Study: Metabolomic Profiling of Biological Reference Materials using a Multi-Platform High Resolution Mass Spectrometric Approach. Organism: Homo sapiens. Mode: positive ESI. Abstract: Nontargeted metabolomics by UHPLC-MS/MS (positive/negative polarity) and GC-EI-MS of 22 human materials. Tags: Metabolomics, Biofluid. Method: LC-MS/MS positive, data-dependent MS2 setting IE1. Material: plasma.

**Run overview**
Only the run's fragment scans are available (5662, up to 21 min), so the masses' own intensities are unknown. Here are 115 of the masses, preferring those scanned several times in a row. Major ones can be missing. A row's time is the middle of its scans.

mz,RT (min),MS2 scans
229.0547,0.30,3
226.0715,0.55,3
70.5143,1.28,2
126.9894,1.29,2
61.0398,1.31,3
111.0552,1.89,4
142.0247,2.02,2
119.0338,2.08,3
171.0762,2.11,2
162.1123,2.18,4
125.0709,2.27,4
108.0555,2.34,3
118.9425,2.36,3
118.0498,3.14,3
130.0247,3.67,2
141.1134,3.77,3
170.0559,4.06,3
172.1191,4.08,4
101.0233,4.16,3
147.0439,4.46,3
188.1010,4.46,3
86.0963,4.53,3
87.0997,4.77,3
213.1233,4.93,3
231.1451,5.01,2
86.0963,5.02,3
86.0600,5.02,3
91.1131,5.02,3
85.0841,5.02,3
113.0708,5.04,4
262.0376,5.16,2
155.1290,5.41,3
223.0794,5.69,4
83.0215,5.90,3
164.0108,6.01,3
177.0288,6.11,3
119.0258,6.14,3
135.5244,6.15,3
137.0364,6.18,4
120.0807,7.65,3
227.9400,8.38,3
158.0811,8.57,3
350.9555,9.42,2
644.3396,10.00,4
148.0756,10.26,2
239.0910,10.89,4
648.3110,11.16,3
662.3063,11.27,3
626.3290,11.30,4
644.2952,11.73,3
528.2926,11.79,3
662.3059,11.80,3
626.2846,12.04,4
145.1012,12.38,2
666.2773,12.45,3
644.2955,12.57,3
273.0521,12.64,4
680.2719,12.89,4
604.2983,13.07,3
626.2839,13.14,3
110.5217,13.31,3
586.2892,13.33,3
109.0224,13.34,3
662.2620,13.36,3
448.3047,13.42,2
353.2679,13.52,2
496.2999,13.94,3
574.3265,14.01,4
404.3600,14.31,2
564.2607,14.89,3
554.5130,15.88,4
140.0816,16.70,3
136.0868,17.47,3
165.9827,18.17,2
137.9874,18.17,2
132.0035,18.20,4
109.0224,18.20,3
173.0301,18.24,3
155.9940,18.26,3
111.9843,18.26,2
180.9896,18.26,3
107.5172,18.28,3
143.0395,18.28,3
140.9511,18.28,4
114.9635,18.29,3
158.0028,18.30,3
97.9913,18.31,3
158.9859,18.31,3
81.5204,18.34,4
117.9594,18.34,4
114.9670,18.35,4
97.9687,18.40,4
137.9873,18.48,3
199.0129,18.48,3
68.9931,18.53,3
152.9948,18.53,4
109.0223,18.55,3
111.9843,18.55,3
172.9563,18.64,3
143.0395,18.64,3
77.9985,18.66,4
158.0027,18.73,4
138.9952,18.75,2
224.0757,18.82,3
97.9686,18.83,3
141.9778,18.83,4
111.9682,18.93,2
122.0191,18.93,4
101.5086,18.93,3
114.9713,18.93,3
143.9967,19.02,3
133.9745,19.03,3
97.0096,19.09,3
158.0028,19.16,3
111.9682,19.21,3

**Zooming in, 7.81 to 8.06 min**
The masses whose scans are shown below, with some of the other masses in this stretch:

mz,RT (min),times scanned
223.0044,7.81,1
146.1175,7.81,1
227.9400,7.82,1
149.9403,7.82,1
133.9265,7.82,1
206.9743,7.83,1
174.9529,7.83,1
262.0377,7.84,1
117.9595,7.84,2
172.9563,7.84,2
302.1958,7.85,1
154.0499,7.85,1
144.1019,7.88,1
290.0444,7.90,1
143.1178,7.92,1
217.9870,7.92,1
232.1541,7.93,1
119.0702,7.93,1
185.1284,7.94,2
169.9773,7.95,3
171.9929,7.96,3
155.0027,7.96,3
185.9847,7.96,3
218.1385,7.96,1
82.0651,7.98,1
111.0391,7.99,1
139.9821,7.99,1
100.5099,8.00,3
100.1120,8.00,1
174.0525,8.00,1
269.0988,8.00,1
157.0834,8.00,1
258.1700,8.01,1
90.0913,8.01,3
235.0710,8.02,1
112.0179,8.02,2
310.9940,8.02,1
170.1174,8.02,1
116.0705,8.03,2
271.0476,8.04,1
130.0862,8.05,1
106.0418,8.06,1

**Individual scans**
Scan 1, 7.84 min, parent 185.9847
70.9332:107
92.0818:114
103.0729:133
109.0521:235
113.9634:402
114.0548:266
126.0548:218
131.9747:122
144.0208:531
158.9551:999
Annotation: No formula scored well. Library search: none.

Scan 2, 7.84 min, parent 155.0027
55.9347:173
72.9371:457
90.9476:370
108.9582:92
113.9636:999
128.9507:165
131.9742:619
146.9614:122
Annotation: Likely inorganic or metal-containing ion. Confidence 0.80.

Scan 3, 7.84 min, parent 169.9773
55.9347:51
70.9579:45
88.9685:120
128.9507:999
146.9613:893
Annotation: Likely inorganic or metal-containing ion. Confidence 0.80.

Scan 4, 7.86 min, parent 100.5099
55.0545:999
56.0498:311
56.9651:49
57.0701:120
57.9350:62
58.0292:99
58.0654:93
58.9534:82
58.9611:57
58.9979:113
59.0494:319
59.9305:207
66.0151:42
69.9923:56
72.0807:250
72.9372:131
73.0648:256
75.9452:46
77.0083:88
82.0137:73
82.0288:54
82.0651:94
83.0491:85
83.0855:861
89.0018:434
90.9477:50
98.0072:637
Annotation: No formula scored well. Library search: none.

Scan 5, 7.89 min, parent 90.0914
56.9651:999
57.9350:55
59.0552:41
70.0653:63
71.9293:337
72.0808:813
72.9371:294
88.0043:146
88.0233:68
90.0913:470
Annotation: The ion is C4H12NO+. Some main peaks are unassigned, so the spectrum may be mixed.

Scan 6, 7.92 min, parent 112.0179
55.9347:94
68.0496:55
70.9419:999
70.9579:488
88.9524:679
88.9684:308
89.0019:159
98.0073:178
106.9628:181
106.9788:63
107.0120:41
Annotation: Likely inorganic or metal-containing ion. Confidence 0.80.

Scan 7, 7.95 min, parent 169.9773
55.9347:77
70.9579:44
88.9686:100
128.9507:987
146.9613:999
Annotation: Likely inorganic or metal-containing ion. Confidence 0.80.

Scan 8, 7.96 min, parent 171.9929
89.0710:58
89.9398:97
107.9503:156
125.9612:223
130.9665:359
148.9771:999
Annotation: Likely inorganic or metal-containing ion. Confidence 0.80.

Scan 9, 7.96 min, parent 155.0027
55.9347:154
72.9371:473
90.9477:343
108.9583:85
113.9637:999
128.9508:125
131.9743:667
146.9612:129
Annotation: Likely inorganic or metal-containing ion. Confidence 0.80.

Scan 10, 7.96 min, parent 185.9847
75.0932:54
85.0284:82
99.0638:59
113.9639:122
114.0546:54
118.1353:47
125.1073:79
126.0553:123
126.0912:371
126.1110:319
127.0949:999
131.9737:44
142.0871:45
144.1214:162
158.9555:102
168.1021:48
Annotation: No formula scored well. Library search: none.

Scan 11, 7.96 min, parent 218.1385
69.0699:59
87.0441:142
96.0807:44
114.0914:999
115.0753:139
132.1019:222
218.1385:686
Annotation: The ion is C10H20NO4+. Confidence 1.00. Likely class: Fatty Acyls.
Annotated peaks: 69.0699 C5H9+ loss of C5H11NO4; 87.0441 C4H7O2+ loss of C6H13NO2; 96.0807 C6H10N+ loss of C4H10O4; 114.0914 C6H12NO+ loss of C4H8O3; 115.0753 C6H11O2+ loss of C4H9NO2; 132.1019 C6H14NO2+ loss of C4H6O2; 218.1385 C10H20NO4+ (precursor)

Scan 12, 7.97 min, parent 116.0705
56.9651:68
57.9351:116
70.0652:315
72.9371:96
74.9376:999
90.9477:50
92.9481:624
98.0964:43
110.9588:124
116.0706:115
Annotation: The ion is C5H10NO2+. Some main peaks are unassigned, so the spectrum may be mixed.

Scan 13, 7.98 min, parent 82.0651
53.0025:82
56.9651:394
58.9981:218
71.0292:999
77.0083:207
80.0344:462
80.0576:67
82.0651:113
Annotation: The ion is C5H8N+. This ion alone may not settle the call. Some main peaks are unassigned, so the spectrum may be mixed.

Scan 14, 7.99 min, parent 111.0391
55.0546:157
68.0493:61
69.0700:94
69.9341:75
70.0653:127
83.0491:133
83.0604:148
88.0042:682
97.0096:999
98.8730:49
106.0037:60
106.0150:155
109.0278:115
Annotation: No formula scored well. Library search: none.

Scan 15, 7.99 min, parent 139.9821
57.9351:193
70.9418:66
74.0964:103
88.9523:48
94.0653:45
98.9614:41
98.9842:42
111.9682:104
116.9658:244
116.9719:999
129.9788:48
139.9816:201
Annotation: Likely inorganic or metal-containing ion. Confidence 0.80.

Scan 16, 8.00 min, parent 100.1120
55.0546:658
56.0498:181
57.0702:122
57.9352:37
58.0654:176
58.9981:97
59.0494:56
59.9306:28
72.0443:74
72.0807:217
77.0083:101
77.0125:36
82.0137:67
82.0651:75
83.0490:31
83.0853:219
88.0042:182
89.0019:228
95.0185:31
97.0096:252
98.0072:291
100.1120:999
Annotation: Tentatively Cyclohexylamine, NC1CCCCC1 (C6H13N, [M+H]+). Confidence 0.55. Likely class: Organonitrogen compounds.
Annotated peaks: 55.0546 C4H7+ loss of C2H7N; 56.0498 C3H6N+ loss of C3H8; 57.0702 C4H9+ loss of C2H5N; 58.0654 C3H8N+ loss of C3H6; 72.0807 C4H10N+ loss of C2H4; 83.0853 C6H11+ loss of NH3; 100.1120 C6H14N+ (precursor)
Chance of each structure for C6H13N [M+H]+: 0.55 Cyclohexylamine, NC1CCCCC1; 0.45 other

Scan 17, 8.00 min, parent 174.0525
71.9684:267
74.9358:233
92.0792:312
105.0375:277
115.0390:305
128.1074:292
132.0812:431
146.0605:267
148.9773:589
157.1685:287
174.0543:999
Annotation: The ion is C8H9NNaO2+. This ion alone may not settle the call.

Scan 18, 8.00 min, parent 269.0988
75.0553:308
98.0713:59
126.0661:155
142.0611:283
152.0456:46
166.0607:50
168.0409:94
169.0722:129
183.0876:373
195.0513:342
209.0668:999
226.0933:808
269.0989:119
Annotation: Ion C9H13N6O4+, likely [M+H]+ of C9H12N6O4; structure open. Confidence 0.88.
Annotated peaks: 75.0553 C2H7N2O+ loss of C7H6N4O3; 98.0713 C4H8N3+ loss of C5H5N3O4; 126.0661 C5H8N3O+ loss of C4H5N3O3; 142.0611 C5H8N3O2+ loss of C4H5N3O2; 152.0456 C6H6N3O2+ loss of C3H7N3O2; 166.0607 C7H8N3O2+ loss of C2H5N3O2; 168.0409 C6H6N3O3+ loss of C3H7N3O; 169.0722 C6H9N4O2+ loss of C3H4N2O2; 183.0876 C7H11N4O2+ loss of C2H2N2O2; 195.0513 C7H7N4O3+ loss of C2H6N2O; 209.0668 C8H9N4O3+ loss of CH4N2O; 226.0933 C8H12N5O3+ loss of HNCO; 269.0989 C9H13N6O4+ (precursor)

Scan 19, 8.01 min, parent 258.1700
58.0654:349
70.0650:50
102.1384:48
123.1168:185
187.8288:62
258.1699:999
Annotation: Ion C13H24NO4+, likely [M+H]+ of C13H23NO4; structure open. Confidence 0.71.
Annotated peaks: 58.0654 C3H8N+; 70.0650 C4H8N+ loss of C9H16O4; 123.1168 C9H15+ loss of C4H9NO4; 258.1699 C13H24NO4+ (precursor)
Chance of each structure for C13H23NO4 [M+H]+: 0.07 4-oxo-4-(2,2,6,6-tetramethylpiperidin-4-yl)oxybutanoic acid, CC1(C)CC(OC(=O)CCC(=O)O)CC(C)(C)N1; 0.04 COC(=O)CC(=O)OC1CC(C)(C)NC(C)(C)C1; 0.03 CCOC(=O)C(CC)N1CC(C(O)CC)CC1=O (in silico); 0.86 other

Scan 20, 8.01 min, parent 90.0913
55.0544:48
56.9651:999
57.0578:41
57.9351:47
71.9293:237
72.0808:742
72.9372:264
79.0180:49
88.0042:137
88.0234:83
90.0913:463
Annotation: The ion is C4H12NO+. Some main peaks are unassigned, so the spectrum may be mixed.

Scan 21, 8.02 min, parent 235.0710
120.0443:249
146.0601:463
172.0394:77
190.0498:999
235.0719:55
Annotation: The ion is C11H11N2O4+. Confidence 1.00.
Annotated peaks: 120.0443 C7H6NO+ loss of C4H5NO3; 146.0601 C9H8NO+ loss of C2H3NO3; 172.0394 C10H6NO2+ loss of CH5NO2; 190.0498 C10H8NO3+ loss of CH3NO; 235.0719 C11H11N2O4+ (precursor)
Chance of each structure: 0.14 2-[(2-aminobenzoyl)amino]butanedioic acid, Nc1ccccc1C(=O)NC(CC(=O)O)C(=O)O as [M+H-H2O]+; 0.03 O=C(O)CC1NC(=O)c2ccccc2NC1=O as [M+H]+; 0.83 other

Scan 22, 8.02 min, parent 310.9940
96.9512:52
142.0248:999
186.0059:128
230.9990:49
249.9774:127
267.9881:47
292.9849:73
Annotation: No formula scored well. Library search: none.

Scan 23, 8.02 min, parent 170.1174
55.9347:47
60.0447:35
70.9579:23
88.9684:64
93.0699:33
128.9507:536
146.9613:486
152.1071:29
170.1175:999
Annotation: The ion is C9H16NO2+. A better scan would help confirm this.

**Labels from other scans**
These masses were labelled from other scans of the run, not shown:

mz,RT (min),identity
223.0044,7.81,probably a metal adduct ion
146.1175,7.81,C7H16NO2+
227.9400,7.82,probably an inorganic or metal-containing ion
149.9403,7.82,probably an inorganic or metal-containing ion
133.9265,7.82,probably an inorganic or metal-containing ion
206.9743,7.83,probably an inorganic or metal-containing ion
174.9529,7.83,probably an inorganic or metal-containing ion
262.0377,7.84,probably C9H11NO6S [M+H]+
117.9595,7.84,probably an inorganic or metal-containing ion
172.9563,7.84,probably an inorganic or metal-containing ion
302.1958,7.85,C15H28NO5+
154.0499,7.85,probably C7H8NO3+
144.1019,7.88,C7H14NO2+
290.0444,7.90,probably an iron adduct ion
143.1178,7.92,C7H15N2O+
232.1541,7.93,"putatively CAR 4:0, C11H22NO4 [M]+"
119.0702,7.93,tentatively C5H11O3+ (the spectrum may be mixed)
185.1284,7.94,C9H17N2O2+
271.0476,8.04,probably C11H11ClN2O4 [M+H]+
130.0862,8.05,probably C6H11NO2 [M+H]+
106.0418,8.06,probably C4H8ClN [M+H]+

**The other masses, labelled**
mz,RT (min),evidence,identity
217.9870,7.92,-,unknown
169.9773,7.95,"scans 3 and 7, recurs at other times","probably an inorganic or metal-containing ion (perhaps background, or a peak's tail)"
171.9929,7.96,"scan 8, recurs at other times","probably an inorganic or metal-containing ion (perhaps background, or a peak's tail)"
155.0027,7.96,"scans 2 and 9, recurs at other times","probably an inorganic or metal-containing ion (perhaps background, or a peak's tail)"
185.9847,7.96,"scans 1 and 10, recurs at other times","unknown (perhaps background, or a peak's tail)"
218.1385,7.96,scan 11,C10H20NO4+
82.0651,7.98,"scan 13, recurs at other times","probably C5H8N+ (the spectrum may be mixed) (perhaps background, or a peak's tail)"
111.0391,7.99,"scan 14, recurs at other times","unknown (perhaps background, or a peak's tail)"
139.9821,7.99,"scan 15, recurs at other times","probably an inorganic or metal-containing ion (perhaps background, or a peak's tail)"
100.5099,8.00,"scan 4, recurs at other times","unknown (perhaps background, or a peak's tail)"
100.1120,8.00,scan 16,"tentatively Cyclohexylamine, C6H13N [M+H]+, usually a lab contaminant"
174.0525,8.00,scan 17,probably C8H9NNaO2+
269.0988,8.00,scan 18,probably C9H12N6O4 [M+H]+
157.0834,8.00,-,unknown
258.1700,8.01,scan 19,probably C13H23NO4 [M+H]+
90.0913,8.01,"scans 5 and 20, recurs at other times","probably C4H12NO+ (the spectrum may be mixed) (perhaps background, or a peak's tail)"
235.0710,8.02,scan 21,C11H11N2O4+
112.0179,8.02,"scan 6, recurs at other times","probably an inorganic or metal-containing ion (perhaps background, or a peak's tail)"
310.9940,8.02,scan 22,unknown
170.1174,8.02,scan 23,probably C9H16NO2+
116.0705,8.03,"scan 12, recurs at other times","probably C5H10NO2+ (the spectrum may be mixed) (perhaps background, or a peak's tail)"